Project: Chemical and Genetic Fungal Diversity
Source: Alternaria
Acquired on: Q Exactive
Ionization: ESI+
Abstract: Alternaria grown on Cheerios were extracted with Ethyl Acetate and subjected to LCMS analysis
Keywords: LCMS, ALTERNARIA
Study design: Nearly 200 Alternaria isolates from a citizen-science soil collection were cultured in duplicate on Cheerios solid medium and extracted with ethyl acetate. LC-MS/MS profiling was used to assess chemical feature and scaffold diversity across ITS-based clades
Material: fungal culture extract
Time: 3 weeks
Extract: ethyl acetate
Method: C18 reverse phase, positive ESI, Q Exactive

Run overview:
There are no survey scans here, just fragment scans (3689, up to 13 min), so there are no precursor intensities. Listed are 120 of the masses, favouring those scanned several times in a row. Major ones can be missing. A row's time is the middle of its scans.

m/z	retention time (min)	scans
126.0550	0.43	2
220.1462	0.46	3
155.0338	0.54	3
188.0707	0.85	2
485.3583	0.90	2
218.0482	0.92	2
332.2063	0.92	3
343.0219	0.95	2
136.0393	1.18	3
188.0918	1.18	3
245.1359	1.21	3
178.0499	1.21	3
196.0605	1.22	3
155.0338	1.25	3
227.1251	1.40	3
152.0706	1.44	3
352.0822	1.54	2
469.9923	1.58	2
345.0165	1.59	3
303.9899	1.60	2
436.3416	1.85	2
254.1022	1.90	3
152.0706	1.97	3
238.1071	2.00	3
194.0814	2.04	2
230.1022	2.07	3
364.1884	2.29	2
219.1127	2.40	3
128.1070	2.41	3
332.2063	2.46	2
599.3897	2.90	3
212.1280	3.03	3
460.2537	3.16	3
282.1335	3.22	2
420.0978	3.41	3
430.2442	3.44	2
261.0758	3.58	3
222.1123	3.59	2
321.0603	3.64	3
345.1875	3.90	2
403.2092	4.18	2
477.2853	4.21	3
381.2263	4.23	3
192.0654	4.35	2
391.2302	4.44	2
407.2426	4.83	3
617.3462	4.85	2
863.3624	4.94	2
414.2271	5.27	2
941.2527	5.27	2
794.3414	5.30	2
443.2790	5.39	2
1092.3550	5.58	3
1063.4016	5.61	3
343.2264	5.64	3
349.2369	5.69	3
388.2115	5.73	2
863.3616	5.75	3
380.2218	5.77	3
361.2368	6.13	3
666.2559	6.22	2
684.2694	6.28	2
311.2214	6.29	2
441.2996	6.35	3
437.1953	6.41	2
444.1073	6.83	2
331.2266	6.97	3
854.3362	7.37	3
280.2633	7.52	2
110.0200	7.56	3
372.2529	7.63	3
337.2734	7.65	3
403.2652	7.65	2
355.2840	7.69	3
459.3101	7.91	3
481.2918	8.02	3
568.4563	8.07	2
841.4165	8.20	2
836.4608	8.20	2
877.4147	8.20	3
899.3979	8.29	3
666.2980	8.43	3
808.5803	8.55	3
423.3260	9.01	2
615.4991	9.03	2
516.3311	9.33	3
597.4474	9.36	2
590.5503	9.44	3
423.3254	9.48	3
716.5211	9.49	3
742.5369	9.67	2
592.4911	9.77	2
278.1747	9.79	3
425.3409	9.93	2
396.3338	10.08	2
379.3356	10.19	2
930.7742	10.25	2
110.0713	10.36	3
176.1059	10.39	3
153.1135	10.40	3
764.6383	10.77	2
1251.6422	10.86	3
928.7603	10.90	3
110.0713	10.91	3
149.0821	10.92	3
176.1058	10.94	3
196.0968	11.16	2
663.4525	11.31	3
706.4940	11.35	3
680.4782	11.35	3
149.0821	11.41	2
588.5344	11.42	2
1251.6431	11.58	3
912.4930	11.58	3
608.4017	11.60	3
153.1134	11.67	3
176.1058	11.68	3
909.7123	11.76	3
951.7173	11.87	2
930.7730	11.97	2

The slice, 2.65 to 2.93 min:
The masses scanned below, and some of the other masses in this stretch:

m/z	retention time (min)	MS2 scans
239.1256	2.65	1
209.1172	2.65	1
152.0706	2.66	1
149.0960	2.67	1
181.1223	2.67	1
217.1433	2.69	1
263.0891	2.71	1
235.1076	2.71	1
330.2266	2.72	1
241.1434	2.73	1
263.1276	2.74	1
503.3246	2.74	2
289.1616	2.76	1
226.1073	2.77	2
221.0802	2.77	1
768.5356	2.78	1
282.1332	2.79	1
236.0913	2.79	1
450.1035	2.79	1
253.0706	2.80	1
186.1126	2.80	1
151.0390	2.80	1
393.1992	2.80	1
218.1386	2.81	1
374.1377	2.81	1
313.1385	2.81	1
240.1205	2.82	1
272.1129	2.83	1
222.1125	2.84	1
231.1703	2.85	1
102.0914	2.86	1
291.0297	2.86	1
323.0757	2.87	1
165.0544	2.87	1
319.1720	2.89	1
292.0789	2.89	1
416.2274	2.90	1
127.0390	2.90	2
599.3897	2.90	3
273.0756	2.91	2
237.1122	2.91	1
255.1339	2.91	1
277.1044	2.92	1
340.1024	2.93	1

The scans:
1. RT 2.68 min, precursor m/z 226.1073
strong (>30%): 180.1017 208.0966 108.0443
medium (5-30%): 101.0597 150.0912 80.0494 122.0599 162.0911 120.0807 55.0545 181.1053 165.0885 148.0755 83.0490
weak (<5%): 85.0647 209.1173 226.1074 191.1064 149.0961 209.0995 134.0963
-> C11H16NO4+; most likely C11H15NO4 as [M+H]+. No structure assigned.
Ranked candidates for C11H15NO4 [M+H]+:
5-[2-formyl-5-(hydroxymethyl)pyrrol-1-yl]pentanoic acid, O=Cc1ccc(CO)n1CCCCC(=O)O (in silico): 11%
not listed: 89%
Peaks:
55.0545 = C4H7+
80.0494 = C5H6N+
83.0490 = C5H7O+
101.0597 = C5H9O2+
108.0443 = C6H6NO+
120.0807 = C8H10N+
122.0599 = C7H8NO+
148.0755 = C9H10NO+ loss of C2H6O3
150.0912 = C9H12NO+ loss of C2H4O3
162.0911 = C10H12NO+ loss of CH2O2 + H2O
180.1017 = C10H14NO2+ loss of CH2O2
208.0966 = C11H14NO3+ loss of H2O
226.1074 = C11H16NO4+ (precursor)

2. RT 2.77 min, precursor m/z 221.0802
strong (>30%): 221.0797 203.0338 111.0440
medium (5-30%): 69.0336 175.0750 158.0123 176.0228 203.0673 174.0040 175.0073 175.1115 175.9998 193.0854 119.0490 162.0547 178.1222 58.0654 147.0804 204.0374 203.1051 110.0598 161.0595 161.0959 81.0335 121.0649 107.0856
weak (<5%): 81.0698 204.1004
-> Composition C12H13O4+; not identified further. This scan alone may not settle the call.

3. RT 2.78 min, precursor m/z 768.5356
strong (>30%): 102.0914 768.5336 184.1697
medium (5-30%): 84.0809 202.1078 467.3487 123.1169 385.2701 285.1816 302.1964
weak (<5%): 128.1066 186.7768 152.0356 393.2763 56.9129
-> Small ions: 123.1169 C9H15+, 102.0914 C5H12NO+, 84.0809 C5H10N+. Possible markers: 84.0809 (lysine or pipecolate immonium). No formula scored well. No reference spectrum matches.

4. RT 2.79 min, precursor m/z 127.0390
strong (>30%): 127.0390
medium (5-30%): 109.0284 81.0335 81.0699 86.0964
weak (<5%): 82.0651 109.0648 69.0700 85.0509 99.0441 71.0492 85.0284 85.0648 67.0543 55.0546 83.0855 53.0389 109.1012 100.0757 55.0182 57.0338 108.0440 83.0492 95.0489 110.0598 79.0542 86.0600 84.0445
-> Losses from the precursor: H2O to 109.0284, CO to 99.0441, C2H2O to 85.0284, CH2O2 to 81.0335. Small ions: 109.0284 C6H5O2+, 99.0441 C5H7O2+, 95.0489 C6H7O+, 85.0284 C4H5O2+, 83.0492 C5H7O+, 81.0335 C5H5O+, 79.0542 C6H7+, 71.0492 C4H7O+, 67.0543 C5H7+, 57.0338 C3H5O+, 55.0546 C4H7+, 55.0182 C3H3O+, 53.0389 C4H5+. No formula scored well. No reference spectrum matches.

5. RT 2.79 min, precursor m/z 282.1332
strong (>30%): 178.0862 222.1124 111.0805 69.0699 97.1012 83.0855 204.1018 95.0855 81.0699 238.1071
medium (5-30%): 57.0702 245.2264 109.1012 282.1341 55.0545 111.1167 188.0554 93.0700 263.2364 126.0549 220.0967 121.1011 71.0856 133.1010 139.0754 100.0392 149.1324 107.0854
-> Composition C14H20NO5+; not identified further.
Peaks:
55.0545 = C4H7+
57.0702 = C4H9+
69.0699 = C5H9+
71.0856 = C5H11+
81.0699 = C6H9+
83.0855 = C6H11+
93.0700 = C7H9+
95.0855 = C7H11+
97.1012 = C7H13+
100.0392 = C4H6NO2+
107.0854 = C8H11+
109.1012 = C8H13+
111.0805 = C7H11O+
111.1167 = C8H15+
121.1011 = C9H13+
126.0549 = C6H8NO2+
133.1010 = C10H13+
139.0754 = C8H11O2+
149.1324 = C11H17+
178.0862 = C10H12NO2+
188.0554 = C7H10NO5+ loss of C7H10
204.1018 = C12H14NO2+ loss of C2H6O3
220.0967 = C12H14NO3+ loss of C2H6O2
222.1124 = C12H16NO3+ loss of C2H4O2
238.1071 = C12H16NO4+ loss of C2H4O
282.1341 = C14H20NO5+ (precursor)

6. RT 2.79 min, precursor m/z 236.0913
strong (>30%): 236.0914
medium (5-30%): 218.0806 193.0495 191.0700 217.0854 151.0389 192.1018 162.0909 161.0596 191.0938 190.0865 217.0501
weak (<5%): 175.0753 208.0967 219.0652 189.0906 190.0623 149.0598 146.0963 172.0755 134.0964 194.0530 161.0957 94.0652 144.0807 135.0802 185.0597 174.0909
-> Composition C12H14NO4+; not identified further.
Peaks:
94.0652 = C6H8N+
134.0964 = C9H12N+
135.0802 = C9H11O+
144.0807 = C10H10N+ loss of C2H4O4
146.0963 = C10H12N+ loss of C2H2O4
149.0598 = C9H9O2+ loss of C3H5NO2
151.0389 = C8H7O3+ loss of C4H7NO
161.0596 = C10H9O2+ loss of C2H5NO2
161.0957 = C11H13O+ loss of CHNO3
162.0909 = C10H12NO+ loss of C2H2O3
172.0755 = C11H10NO+ loss of CH2O2 + H2O
174.0909 = C11H12NO+ loss of CH2O3
175.0753 = C11H11O2+ loss of CH3NO2
190.0623 = C11H10O3+•
190.0865 = C11H12NO2+ loss of CH2O2
191.0700 = C11H11O3+ loss of CH3NO
191.0938 = C11H13NO2+•
192.1018 = C11H14NO2+ loss of CO2
193.0495 = C10H9O4+ loss of C2H5N
208.0967 = C11H14NO3+ loss of CO
218.0806 = C12H12NO3+ loss of H2O
219.0652 = C12H11O4+ loss of NH3
236.0914 = C12H14NO4+ (precursor)

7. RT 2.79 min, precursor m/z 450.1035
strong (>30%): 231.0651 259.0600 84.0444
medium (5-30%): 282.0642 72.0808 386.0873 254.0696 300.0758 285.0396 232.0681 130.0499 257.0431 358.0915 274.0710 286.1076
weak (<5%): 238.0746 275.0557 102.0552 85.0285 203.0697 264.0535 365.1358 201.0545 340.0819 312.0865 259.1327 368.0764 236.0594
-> C20H20NO11+; most likely C20H19NO11 as [M+H]+. No structure assigned.
Peaks:
72.0808 = C4H10N+
84.0444 = C4H6NO+
85.0285 = C4H5O2+
102.0552 = C4H8NO2+
130.0499 = C5H8NO3+
201.0545 = C12H9O3+
203.0697 = C12H11O3+
231.0651 = C13H11O4+
259.0600 = C14H11O5+
274.0710 = C14H12NO5+
275.0557 = C14H11O6+
285.0396 = C15H9O6+
286.1076 = C16H16NO4+
358.0915 = C18H16NO7+ loss of C2H4O4
386.0873 = C19H16NO8+ loss of CH2O2 + H2O

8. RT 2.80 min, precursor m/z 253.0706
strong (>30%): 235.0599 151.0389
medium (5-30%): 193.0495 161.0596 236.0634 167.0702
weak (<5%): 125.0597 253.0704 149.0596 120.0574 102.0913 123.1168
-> C12H13O6+; most likely C12H12O6 as [M+H]+. No structure assigned.
Ranked candidates for C12H12O6 [M+H]+:
Cc1cc(O)cc2c1C(=O)CC(O)(CC(=O)O)O2 (in silico): 10%
5-(2,4-dihydroxy-6-methylphenyl)-3,5-dioxopentanoic acid, Cc1cc(O)cc(O)c1C(=O)CC(=O)CC(=O)O: 6%
CC1(O)CC(=O)c2c(CC(=O)O)cc(O)cc2O1 (in silico): 6%
not listed: 78%
Peaks:
151.0389 = C8H7O3+
161.0596 = C10H9O2+ loss of C2H4O4
167.0702 = C9H11O3+ loss of C3H2O3
193.0495 = C10H9O4+ loss of C2H4O2
235.0599 = C12H11O5+ loss of H2O
253.0704 = C12H13O6+ (precursor)

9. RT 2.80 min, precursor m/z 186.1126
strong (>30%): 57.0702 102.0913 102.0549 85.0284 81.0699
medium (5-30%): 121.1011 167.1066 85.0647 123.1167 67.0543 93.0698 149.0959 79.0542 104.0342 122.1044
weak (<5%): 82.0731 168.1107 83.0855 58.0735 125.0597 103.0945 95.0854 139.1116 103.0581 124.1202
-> C9H16NO3+; most likely C9H15NO3 as [M+H]+. No structure assigned.
Ranked candidates for C9H15NO3 [M+H]+:
CC(=O)CC(=O)NC(=O)CC(C)C (in silico): 7%
2-methyl-N-(3-oxobutanoyl)butanamide, CCC(C)C(=O)NC(=O)CC(C)=O: 6%
N-(3-oxobutanoyl)pentanamide, CCCCC(=O)NC(=O)CC(C)=O: 4%
not listed: 83%
Peaks:
57.0702 = C4H9+
67.0543 = C5H7+
79.0542 = C6H7+
81.0699 = C6H9+
85.0284 = C4H5O2+
85.0647 = C5H9O+
93.0698 = C7H9+ loss of C2H7NO3
102.0549 = C4H8NO2+ loss of C5H8O
102.0913 = C5H12NO+ loss of C4H4O2
104.0342 = C3H6NO3+ loss of C6H10

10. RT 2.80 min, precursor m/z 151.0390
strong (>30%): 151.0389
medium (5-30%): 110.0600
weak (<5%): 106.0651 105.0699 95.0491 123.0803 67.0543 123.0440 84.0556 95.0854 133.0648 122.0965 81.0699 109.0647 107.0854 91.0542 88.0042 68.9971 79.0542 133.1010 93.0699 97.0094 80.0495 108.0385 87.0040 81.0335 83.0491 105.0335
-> Composition C8H7O3+; not identified further. Another ion of the same compound would help confirm this.

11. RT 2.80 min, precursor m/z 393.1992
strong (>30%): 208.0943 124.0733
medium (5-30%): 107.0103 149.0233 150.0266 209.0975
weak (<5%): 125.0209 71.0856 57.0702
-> Appears at about the same time as scan 9, and together they fit one molecule, C9H15NO3, as [M+H]+ there and [2M+Na]+ here. The ion is then C18H30N2NaO6+.
Peaks:
107.0103 = C4H4NaO2+
124.0733 = C5H11NNaO+
125.0209 = C4H6NaO3+
149.0233 = C8H5O3+
208.0943 = C9H15NNaO3+

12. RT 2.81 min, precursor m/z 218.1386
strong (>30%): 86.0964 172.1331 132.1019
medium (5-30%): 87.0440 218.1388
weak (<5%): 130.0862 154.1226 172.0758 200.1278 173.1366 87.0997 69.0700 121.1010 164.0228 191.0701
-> Composition C10H20NO4+; not identified further.
Peaks:
86.0964 = C5H12N+
87.0440 = C4H7O2+
130.0862 = C6H12NO2+ loss of C4H8O2
132.1019 = C6H14NO2+ loss of C4H6O2
154.1226 = C9H16NO+ loss of CH2O2 + H2O
172.1331 = C9H18NO2+ loss of CH2O2
218.1388 = C10H20NO4+ (precursor)

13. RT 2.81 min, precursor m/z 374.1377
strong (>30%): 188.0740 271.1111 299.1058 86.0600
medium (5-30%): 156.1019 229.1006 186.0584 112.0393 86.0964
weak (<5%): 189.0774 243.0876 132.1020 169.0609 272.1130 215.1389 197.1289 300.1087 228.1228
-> C15H24N3O6S+; most likely C15H23N3O6S as [M+H]+. No structure assigned. Likely class: Carboxylic acids and derivatives.
Peaks:
86.0600 = C4H8NO+
86.0964 = C5H12N+
112.0393 = C5H6NO2+
156.1019 = C8H14NO2+
186.0584 = C8H12NO2S+
188.0740 = C8H14NO2S+
229.1006 = C10H17N2O2S+
271.1111 = C12H19N2O3S+
299.1058 = C13H19N2O4S+ loss of C2H5NO2

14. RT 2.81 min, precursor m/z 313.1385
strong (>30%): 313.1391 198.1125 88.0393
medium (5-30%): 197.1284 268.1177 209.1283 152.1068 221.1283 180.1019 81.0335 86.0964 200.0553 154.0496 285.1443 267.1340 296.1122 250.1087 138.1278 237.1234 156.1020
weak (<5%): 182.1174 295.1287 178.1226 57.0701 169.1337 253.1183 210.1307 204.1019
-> Composition C14H21N2O6+; not identified further.
Peaks:
57.0701 = C4H9+
81.0335 = C5H5O+
86.0964 = C5H12N+
88.0393 = C3H6NO2+
138.1278 = C9H16N+
152.1068 = C9H14NO+
154.0496 = C7H8NO3+
156.1020 = C8H14NO2+
169.1337 = C9H17N2O+
178.1226 = C11H16NO+
180.1019 = C10H14NO2+
182.1174 = C10H16NO2+
197.1284 = C10H17N2O2+
198.1125 = C10H16NO3+
200.0553 = C8H10NO5+
204.1019 = C12H14NO2+
209.1283 = C11H17N2O2+
221.1283 = C12H17N2O2+ loss of C2H4O4
237.1234 = C12H17N2O3+ loss of C2H4O3
253.1183 = C12H17N2O4+ loss of C2H4O2
267.1340 = C13H19N2O4+ loss of CH2O2
268.1177 = C13H18NO5+ loss of CH3NO
285.1443 = C13H21N2O5+ loss of CO
295.1287 = C14H19N2O5+ loss of H2O
296.1122 = C14H18NO6+ loss of NH3
313.1391 = C14H21N2O6+ (precursor)

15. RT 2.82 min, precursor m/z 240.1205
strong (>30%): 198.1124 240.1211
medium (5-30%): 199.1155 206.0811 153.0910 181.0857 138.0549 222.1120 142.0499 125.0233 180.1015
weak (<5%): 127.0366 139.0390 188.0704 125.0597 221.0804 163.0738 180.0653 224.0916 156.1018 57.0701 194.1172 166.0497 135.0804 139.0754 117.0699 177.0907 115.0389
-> Best ion formula, uncertain: C10H19NNaO4+. Another ion of the same compound would help confirm this.
Peaks:
125.0233 = C6H5O3+
125.0597 = C7H9O2+
127.0366 = C4H8NaO3+
138.0549 = C7H8NO2+
139.0390 = C7H7O3+
142.0499 = C6H8NO3+
153.0910 = C9H13O2+
180.1015 = C10H14NO2+
181.0857 = C10H13O3+
198.1124 = C10H16NO3+
240.1211 = C10H19NNaO4+ (precursor)

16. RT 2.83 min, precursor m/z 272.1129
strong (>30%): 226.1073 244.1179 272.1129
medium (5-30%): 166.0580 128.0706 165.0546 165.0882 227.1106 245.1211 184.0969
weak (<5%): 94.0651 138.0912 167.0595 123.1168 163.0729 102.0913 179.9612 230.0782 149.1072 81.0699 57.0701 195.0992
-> C12H18NO6+; most likely C12H17NO6 as [M+H]+. No structure assigned. This scan alone may not settle the call.
Peaks:
94.0651 = C6H8N+
128.0706 = C6H10NO2+
138.0912 = C8H12NO+
165.0546 = C9H9O3+
184.0969 = C9H14NO3+ loss of C3H4O3
226.1073 = C11H16NO4+ loss of CH2O2
244.1179 = C11H18NO5+ loss of CO
272.1129 = C12H18NO6+ (precursor)

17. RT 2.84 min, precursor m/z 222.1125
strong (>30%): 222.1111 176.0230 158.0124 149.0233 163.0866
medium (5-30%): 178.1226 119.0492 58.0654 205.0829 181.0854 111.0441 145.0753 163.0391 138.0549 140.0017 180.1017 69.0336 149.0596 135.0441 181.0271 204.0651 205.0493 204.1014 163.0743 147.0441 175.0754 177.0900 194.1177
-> Composition C12H16NO3+; not identified further.
Peaks:
58.0654 = C3H8N+
69.0336 = C4H5O+
111.0441 = C6H7O2+
119.0492 = C8H7O+
135.0441 = C8H7O2+ loss of C4H9NO
138.0549 = C7H8NO2+ loss of C5H8O
147.0441 = C9H7O2+ loss of C3H9NO
149.0233 = C8H5O3+ loss of C4H11N
149.0596 = C9H9O2+ loss of C3H7NO
163.0391 = C9H7O3+ loss of C3H9N
163.0743 = C10H11O2+ loss of C2H5NO
175.0754 = C11H11O2+ loss of CH5NO
177.0900 = C11H13O2+ loss of CH3NO
178.1226 = C11H16NO+ loss of CO2
180.1017 = C10H14NO2+ loss of C2H2O
181.0854 = C10H13O3+ loss of C2H3N
194.1177 = C11H16NO2+ loss of CO
204.1014 = C12H14NO2+ loss of H2O
222.1111 = C12H16NO3+ (precursor)

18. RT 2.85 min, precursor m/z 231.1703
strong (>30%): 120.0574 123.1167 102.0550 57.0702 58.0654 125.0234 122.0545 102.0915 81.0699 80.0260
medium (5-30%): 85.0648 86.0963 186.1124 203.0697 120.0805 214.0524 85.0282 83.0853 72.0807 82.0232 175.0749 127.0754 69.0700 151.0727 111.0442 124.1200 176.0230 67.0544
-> C11H23N2O3+; most likely C11H19NO3 as [M+NH4]+. No structure assigned.
Peaks:
57.0702 = C4H9+
58.0654 = C3H8N+
67.0544 = C5H7+
69.0700 = C5H9+
72.0807 = C4H10N+
80.0260 = C5H4O+•
81.0699 = C6H9+
83.0853 = C6H11+
85.0282 = C4H5O2+
85.0648 = C5H9O+
86.0963 = C5H12N+
102.0550 = C4H8NO2+
102.0915 = C5H12NO+
111.0442 = C6H7O2+
120.0574 = C8H8O+•
120.0805 = C8H10N+
123.1167 = C9H15+
125.0234 = C6H5O3+
127.0754 = C7H11O2+
186.1124 = C9H16NO3+ loss of C2H7N

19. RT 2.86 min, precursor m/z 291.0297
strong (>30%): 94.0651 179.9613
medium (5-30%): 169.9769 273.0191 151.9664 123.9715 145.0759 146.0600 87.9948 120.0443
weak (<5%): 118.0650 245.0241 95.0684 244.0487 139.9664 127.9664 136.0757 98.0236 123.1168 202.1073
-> C11H13Cl2N2O3+; most likely C11H12Cl2N2O3 as [M+H]+. No structure assigned.
Ranked candidates for C11H12Cl2N2O3 [M+H]+:
Nc1ccc(C(=O)C(CO)NC(=O)C(Cl)Cl)cc1: 13%
O=C(NC(CO)C(=O)Nc1ccccc1)C(Cl)Cl (in silico): 11%
not listed: 76%
Peaks:
87.9948 = C3H3ClN+
94.0651 = C6H8N+
118.0650 = C8H8N+
120.0443 = C7H6NO+
123.9715 = C3H4Cl2N+
145.0759 = C9H9N2+
146.0600 = C9H8NO+
151.9664 = C4H4Cl2NO+
169.9769 = C4H6Cl2NO2+
179.9613 = C5H4Cl2NO2+
273.0191 = C11H11Cl2N2O2+ loss of H2O

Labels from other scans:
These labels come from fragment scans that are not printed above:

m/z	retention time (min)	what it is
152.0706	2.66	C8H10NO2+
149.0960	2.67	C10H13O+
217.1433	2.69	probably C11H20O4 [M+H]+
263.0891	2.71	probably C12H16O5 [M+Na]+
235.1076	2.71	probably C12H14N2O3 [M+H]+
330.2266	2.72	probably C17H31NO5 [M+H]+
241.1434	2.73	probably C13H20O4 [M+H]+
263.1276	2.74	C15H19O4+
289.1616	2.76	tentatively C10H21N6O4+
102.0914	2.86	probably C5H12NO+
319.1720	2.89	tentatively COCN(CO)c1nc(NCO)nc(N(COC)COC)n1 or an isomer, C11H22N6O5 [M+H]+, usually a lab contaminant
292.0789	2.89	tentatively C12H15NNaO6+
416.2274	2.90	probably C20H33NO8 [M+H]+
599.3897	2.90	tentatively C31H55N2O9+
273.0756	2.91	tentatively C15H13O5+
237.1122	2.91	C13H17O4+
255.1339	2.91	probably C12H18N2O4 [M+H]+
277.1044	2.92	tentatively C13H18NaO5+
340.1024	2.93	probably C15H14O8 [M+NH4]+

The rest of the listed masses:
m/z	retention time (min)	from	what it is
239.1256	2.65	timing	probably [M+Na]+ of the molecule that gives 217.1433 (C11H20O4)
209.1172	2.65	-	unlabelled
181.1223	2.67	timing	probably [M+H-2H2O]+ of the molecule that gives 217.1433 (C11H20O4)
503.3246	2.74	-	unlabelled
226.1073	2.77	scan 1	probably C11H15NO4 [M+H]+
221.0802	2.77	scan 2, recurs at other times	probably C12H13O4+ (perhaps background, or a peak's tail)
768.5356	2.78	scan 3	unlabelled
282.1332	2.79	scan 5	C14H20NO5+
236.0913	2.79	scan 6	C12H14NO4+
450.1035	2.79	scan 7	probably C20H19NO11 [M+H]+
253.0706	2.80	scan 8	probably C12H12O6 [M+H]+
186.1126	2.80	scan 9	probably C9H15NO3 [M+H]+
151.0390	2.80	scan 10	probably C8H7O3+
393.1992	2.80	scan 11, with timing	probably [2M+Na]+ of the molecule that gives 186.1126 (C9H15NO3)
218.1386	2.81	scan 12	C10H20NO4+
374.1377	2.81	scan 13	probably C15H23N3O6S [M+H]+
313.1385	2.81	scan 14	C14H21N2O6+
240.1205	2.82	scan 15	tentatively C10H19NNaO4+
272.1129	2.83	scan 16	probably C12H17NO6 [M+H]+
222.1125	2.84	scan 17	C12H16NO3+
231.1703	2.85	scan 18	probably C11H19NO3 [M+NH4]+
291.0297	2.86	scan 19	probably C11H12Cl2N2O3 [M+H]+
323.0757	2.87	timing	probably [M+H]+ of the molecule that gives 340.1024 (C15H14O8)
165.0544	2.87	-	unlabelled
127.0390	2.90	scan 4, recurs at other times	unlabelled (perhaps background, or a peak's tail)

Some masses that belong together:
- At 2.69 min, 3 masses probably come from one molecule, C11H20O4: 217.1433 [M+H]+, 239.1256 [M+Na]+ and 181.1223 [M+H-2H2O]+.
- At 2.80 min, 2 masses probably come from one molecule, C9H15NO3: 186.1126 [M+H]+ and 393.1992 [2M+Na]+.
- At 2.93 min, 2 masses probably come from one molecule, C15H14O8: 340.1024 [M+NH4]+ and 323.0757 [M+H]+.